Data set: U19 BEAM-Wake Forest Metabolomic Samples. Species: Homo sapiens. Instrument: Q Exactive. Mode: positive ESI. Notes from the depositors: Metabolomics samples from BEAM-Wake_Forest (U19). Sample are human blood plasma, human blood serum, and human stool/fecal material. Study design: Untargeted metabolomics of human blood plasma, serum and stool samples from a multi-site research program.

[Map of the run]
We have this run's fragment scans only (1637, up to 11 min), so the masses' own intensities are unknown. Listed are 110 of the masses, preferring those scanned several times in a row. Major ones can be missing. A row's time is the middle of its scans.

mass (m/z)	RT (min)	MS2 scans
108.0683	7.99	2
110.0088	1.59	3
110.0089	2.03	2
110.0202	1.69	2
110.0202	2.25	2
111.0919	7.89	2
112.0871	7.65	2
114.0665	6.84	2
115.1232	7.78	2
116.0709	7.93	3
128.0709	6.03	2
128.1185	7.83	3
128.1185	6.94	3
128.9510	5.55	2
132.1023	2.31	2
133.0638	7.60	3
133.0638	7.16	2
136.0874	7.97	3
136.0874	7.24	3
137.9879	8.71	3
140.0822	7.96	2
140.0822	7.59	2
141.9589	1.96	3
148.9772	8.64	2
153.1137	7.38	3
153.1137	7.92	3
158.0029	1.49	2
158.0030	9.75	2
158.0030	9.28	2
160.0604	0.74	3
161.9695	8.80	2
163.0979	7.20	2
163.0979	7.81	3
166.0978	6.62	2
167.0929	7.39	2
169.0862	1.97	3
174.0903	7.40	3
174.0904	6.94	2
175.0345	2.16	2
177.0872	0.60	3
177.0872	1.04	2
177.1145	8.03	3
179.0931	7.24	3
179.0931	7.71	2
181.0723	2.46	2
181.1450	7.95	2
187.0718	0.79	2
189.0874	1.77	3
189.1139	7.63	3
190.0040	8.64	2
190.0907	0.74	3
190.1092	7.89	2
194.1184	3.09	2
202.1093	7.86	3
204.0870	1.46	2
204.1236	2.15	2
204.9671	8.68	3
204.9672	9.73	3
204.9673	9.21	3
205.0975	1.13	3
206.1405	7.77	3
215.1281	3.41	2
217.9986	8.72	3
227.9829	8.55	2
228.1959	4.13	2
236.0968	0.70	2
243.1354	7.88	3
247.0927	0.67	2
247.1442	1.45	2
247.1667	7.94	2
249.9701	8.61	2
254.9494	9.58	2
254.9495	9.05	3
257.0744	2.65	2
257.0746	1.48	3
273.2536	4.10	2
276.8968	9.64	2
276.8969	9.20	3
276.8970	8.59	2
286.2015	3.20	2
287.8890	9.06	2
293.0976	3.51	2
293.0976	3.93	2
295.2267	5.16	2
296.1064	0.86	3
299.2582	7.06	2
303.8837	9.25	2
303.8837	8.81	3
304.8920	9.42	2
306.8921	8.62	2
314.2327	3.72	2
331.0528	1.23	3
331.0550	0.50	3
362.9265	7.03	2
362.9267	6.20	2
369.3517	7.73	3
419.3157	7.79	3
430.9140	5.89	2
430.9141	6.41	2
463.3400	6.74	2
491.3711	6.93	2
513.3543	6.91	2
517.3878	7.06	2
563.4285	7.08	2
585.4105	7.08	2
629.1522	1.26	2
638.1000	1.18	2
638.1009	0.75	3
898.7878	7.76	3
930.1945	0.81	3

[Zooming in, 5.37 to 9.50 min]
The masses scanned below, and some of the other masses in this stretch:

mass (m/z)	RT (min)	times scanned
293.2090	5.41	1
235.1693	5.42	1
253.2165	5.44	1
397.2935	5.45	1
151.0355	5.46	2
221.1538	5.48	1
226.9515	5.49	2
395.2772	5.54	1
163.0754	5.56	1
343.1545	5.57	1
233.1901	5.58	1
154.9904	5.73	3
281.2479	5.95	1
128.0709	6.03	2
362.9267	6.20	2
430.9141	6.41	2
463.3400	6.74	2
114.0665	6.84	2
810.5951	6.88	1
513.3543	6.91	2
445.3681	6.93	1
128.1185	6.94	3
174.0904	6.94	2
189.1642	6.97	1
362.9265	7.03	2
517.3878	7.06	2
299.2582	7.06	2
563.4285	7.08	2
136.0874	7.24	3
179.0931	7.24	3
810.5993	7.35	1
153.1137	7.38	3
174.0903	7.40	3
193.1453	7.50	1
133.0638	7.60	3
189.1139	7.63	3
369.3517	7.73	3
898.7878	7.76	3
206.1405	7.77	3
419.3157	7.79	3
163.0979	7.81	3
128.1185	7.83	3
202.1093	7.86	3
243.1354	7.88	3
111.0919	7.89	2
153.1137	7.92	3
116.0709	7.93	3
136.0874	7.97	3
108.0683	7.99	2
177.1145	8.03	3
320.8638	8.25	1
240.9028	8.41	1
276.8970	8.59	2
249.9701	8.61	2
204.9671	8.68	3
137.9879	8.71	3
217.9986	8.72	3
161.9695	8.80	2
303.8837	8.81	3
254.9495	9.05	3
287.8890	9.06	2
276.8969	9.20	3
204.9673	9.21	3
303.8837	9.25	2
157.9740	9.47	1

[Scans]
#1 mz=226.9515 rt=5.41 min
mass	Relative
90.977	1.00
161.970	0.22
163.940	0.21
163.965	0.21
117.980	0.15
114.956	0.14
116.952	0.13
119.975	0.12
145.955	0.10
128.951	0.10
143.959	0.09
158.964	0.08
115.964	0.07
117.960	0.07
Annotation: Likely salt cluster ion. (p = 0.80)

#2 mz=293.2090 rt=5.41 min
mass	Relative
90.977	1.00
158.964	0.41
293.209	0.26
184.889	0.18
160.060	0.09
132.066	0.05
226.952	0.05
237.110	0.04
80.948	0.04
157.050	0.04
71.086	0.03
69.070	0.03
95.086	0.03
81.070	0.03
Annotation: Ion formula C16H30NaO3+; adduct and structure open. Another ion of the same compound would help confirm this. Some main peaks are unassigned, so the spectrum may be mixed.

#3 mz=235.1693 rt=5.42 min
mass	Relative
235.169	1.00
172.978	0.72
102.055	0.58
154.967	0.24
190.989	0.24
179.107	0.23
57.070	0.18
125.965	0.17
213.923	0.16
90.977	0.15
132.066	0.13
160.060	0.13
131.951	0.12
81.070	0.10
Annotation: Ion formula C15H23O2+; adduct and structure open. A better scan would help confirm this. Some main peaks are unassigned, so the spectrum may be mixed.

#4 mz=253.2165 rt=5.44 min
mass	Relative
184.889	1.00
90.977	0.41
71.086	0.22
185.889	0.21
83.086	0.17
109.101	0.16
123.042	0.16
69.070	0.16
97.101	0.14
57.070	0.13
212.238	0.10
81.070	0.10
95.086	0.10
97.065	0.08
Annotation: Ion formula C16H29O2+; adduct and structure open. A better scan would help confirm this. Some main peaks are unassigned, so the spectrum may be mixed.

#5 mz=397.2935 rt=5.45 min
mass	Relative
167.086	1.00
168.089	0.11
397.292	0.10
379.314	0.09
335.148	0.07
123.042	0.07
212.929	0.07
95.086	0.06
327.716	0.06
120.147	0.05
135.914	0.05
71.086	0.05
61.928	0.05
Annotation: By mass alone: 95.086 C7H11+, 71.086 C5H11+. Formula: undetermined. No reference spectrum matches.

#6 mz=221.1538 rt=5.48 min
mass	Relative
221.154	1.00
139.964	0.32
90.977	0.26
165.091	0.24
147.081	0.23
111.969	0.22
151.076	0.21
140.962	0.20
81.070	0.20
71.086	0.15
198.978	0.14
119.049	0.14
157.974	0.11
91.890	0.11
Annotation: Likely formula C14H20O2 ([M+H]+, ion C14H21O2+).

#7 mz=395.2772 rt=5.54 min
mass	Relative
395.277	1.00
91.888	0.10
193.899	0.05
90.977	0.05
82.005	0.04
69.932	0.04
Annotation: Best ion formula, uncertain: C21H40NaO5+. Another ion of the same compound would help confirm this.

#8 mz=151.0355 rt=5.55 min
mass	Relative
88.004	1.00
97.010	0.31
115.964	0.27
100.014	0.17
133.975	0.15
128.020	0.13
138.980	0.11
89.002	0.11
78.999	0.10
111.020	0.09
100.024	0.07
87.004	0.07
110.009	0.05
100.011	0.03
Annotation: Probably not a sample metabolite as such: magnesium adduct ion, MgC5H7N2O2+. A better scan would help confirm this. (p = 0.77)

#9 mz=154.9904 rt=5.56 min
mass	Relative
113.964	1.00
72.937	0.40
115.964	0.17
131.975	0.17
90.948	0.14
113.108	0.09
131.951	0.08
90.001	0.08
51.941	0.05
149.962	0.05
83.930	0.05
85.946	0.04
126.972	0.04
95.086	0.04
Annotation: Likely inorganic or metal-containing ion. (p = 0.80)

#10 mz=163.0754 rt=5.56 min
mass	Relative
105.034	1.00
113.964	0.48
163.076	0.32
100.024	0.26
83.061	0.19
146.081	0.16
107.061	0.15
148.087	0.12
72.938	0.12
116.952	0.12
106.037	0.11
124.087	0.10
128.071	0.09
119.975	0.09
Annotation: Ion formula C10H11O2+; adduct and structure open. May be an in-source fragment. Some main peaks are unassigned, so the spectrum may be mixed.

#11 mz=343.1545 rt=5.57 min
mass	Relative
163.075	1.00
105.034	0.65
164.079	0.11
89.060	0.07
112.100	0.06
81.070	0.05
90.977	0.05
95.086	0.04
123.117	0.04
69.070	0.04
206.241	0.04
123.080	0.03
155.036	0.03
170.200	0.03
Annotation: [M+H]+ of C20H22O5; best candidate, uncertain: Di(propylene glycol) dibenzoate, CC(COCC(C)OC(=O)c1ccccc1)OC(=O)c1ccccc1. (p = 0.59). Likely class: Benzene and substituted derivatives.
Assigned peaks:
- 81.070 = C6H9+
- 95.086 = C7H11+
- 105.034 = C7H5O+
- 163.075 = C10H11O2+ (loss of C10H12O3)
Candidates for C20H22O5 [M+H]+, with the chance of each:
- Di(propylene glycol) dibenzoate, CC(COCC(C)OC(=O)c1ccccc1)OC(=O)c1ccccc1: 59%
- 2-(2-benzoyloxypropoxy)propyl benzoate, CC(COC(=O)c1ccccc1)OCC(C)OC(=O)c1ccccc1: 11%
- 3-(3-benzoyloxypropoxy)propyl benzoate, O=C(OCCCOCCCOC(=O)c1ccccc1)c1ccccc1: 10%
- 2-(1-benzoyloxypropan-2-yloxy)propyl benzoate, CC(COC(=O)c1ccccc1)OC(C)COC(=O)c1ccccc1: 9%
- other: 11%

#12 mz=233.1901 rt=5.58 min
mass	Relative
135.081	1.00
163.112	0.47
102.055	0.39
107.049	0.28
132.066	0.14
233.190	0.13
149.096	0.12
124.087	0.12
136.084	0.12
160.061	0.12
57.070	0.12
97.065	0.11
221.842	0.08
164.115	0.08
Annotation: Best ion formula, uncertain: C16H25O+. The call may need more than this one scan. (p = 0.84).
Assigned peaks:
- 57.070 = C4H9+ (loss of C12H16O)
- 97.065 = C6H9O+ (loss of C10H16)
- 107.049 = C7H7O+ (loss of C9H18)
- 135.081 = C9H11O+ (loss of C7H14)
- 149.096 = C10H13O+ (loss of C6H12)
- 163.112 = C11H15O+ (loss of C5H10)
- 233.190 = precursor

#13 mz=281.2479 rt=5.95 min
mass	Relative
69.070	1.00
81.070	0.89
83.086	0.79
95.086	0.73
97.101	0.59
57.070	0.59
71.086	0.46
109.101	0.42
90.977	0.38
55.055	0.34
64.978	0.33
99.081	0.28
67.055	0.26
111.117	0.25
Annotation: Ion formula C18H33O2+; adduct and structure open. A better scan would help confirm this. (p = 0.92).
Assigned peaks:
- 55.055 = C4H7+
- 57.070 = C4H9+
- 67.055 = C5H7+
- 69.070 = C5H9+
- 71.086 = C5H11+
- 81.070 = C6H9+
- 83.086 = C6H11+ (loss of C12H22O2)
- 95.086 = C7H11+ (loss of C11H22O2)
- 97.101 = C7H13+ (loss of C11H20O2)
- 99.081 = C6H11O+ (loss of C12H22O)
- 109.101 = C8H13+ (loss of C10H20O2)
- 111.117 = C8H15+ (loss of C10H18O2)

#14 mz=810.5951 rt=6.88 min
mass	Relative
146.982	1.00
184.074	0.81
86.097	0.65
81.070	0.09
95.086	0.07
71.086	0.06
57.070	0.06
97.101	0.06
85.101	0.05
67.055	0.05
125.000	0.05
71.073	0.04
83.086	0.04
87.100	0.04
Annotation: By mass alone: 97.101 C7H13+, 95.086 C7H11+, 86.097 C5H12N+, 85.101 C6H13+, 81.070 C6H9+, 71.086 C5H11+, 57.070 C4H9+. Formula: undetermined. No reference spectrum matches.

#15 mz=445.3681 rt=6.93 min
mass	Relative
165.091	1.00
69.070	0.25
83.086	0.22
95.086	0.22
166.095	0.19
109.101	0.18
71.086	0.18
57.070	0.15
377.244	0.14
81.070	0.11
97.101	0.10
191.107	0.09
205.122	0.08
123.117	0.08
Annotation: Likely formula C29H48O3 ([M+H]+, ion C29H49O3+). (p = 0.73). Likely class: Prenol lipids.
Assigned peaks:
- 57.070 = C4H9+
- 69.070 = C5H9+
- 71.086 = C5H11+
- 81.070 = C6H9+
- 83.086 = C6H11+
- 95.086 = C7H11+
- 97.101 = C7H13+
- 109.101 = C8H13+
- 123.117 = C9H15+
- 165.091 = C10H13O2+
- 191.107 = C12H15O2+
- 205.122 = C13H17O2+

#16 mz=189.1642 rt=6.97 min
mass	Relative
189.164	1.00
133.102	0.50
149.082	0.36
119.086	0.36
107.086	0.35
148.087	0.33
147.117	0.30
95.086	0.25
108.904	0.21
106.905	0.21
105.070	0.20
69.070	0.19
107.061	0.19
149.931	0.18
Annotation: Best ion formula, uncertain: C14H21+. (p = 0.80).
Assigned peaks:
- 69.070 = C5H9+ (loss of C9H12)
- 95.086 = C7H11+ (loss of C7H10)
- 105.070 = C8H9+ (loss of C6H12)
- 107.086 = C8H11+ (loss of C6H10)
- 119.086 = C9H11+ (loss of C5H10)
- 133.102 = C10H13+ (loss of C4H8)
- 147.117 = C11H15+ (loss of C3H6)
- 189.164 = precursor

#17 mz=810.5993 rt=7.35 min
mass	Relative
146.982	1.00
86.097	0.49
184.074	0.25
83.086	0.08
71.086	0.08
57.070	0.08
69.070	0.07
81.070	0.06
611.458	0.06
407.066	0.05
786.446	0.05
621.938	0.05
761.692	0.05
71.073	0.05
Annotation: Ion formula C46H85NO8P+; adduct and structure open. A better scan would help confirm this. Some main peaks are unassigned, so the spectrum may be mixed.

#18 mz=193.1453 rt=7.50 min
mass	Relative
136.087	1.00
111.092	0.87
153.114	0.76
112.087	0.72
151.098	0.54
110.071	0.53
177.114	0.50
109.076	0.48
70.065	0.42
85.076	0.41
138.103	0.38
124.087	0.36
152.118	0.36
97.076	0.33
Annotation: Best ion formula, uncertain: C10H17N4+. (p = 0.81).
Assigned peaks:
- 70.065 = C4H8N+ (loss of C6H9N3)
- 85.076 = C4H9N2+ (loss of C6H8N2)
- 97.076 = C5H9N2+ (loss of C5H8N2)
- 109.076 = C6H9N2+ (loss of C4H8N2)
- 110.071 = C5H8N3+ (loss of C5H9N)
- 111.092 = C6H11N2+ (loss of C4H6N2)
- 112.087 = C5H10N3+ (loss of C5H7N)
- 124.087 = C6H10N3+ (loss of C4H7N)
- 136.087 = C7H10N3+ (loss of C3H7N)
- 138.103 = C7H12N3+ (loss of C3H5N)
- 151.098 = C7H11N4+ (loss of C3H6)
- 152.118 = C8H14N3+ (loss of C2H3N)
- 153.114 = C7H13N4+ (loss of C3H4)

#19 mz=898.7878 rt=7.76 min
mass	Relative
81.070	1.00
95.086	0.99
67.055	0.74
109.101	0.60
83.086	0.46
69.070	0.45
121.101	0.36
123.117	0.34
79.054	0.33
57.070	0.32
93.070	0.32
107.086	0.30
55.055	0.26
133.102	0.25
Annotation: Best ion formula, uncertain: C57H104NO6+.
Assigned peaks:
- 55.055 = C4H7+
- 57.070 = C4H9+
- 67.055 = C5H7+
- 69.070 = C5H9+
- 79.054 = C6H7+
- 81.070 = C6H9+
- 83.086 = C6H11+
- 93.070 = C7H9+
- 95.086 = C7H11+
- 107.086 = C8H11+
- 109.101 = C8H13+
- 121.101 = C9H13+
- 123.117 = C9H15+
- 133.102 = C10H13+

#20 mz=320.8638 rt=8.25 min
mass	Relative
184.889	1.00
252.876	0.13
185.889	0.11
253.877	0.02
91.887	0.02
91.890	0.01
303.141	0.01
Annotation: Likely inorganic or metal-containing ion. (p = 0.80)

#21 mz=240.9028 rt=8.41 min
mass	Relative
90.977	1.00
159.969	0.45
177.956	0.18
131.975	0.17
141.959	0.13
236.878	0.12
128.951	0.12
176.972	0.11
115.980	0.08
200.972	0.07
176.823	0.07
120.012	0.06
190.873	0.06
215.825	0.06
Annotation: Likely inorganic or metal-containing ion. (p = 0.65)

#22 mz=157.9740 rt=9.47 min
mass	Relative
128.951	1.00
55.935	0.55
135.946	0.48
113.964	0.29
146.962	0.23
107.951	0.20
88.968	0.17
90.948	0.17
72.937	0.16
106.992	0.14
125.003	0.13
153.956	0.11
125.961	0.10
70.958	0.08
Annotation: Likely inorganic or metal-containing ion. (p = 0.80)

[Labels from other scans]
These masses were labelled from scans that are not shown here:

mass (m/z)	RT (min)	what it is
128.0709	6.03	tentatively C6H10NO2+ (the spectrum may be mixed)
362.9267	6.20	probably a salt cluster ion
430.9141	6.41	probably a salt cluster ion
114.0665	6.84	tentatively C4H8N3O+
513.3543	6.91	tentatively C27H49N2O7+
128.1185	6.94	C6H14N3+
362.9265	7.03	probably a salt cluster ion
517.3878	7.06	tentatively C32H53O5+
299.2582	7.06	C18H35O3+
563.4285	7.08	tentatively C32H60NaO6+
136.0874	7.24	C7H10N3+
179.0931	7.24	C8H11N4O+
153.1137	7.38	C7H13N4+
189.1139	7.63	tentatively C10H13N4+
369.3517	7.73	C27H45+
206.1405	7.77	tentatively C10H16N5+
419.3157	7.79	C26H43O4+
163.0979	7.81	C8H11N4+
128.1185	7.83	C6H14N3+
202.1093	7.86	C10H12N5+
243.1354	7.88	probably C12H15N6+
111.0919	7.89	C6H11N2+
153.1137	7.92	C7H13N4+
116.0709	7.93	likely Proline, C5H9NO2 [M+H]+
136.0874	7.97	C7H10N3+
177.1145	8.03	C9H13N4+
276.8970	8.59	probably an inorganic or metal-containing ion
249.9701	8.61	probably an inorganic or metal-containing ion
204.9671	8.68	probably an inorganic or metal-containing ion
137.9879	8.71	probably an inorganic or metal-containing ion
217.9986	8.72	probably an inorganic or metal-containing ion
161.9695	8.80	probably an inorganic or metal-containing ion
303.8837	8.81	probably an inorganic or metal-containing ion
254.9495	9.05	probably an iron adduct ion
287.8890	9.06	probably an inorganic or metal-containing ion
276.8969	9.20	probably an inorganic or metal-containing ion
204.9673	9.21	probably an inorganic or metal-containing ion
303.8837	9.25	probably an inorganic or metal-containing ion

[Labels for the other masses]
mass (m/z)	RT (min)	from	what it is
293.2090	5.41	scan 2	probably C16H30NaO3+ (the spectrum may be mixed)
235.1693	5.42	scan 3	probably C15H23O2+ (the spectrum may be mixed)
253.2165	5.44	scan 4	probably C16H29O2+ (the spectrum may be mixed)
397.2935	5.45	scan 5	no label
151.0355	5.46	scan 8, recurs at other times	probably a magnesium adduct ion (perhaps background, or a peak's tail)
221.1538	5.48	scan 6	probably C14H20O2 [M+H]+
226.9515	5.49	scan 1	probably a salt cluster ion
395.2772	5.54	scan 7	tentatively C21H40NaO5+
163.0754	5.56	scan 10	probably C10H11O2+ (the spectrum may be mixed)
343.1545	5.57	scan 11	tentatively Di(propylene glycol) dibenzoate, C20H22O5 [M+H]+, usually a lab contaminant
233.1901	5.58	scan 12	tentatively C16H25O+
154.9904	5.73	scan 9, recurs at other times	probably an inorganic or metal-containing ion (perhaps background, or a peak's tail)
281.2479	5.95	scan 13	probably C18H33O2+
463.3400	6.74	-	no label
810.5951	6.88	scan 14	no label
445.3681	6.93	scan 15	probably C29H48O3 [M+H]+
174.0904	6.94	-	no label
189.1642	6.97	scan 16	tentatively C14H21+
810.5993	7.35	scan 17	probably C46H85NO8P+ (the spectrum may be mixed)
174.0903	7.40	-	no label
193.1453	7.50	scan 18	tentatively C10H17N4+
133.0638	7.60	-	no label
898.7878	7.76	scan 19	tentatively C57H104NO6+
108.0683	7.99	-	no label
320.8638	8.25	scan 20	probably an inorganic or metal-containing ion
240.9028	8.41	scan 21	probably an inorganic or metal-containing ion
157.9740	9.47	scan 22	probably an inorganic or metal-containing ion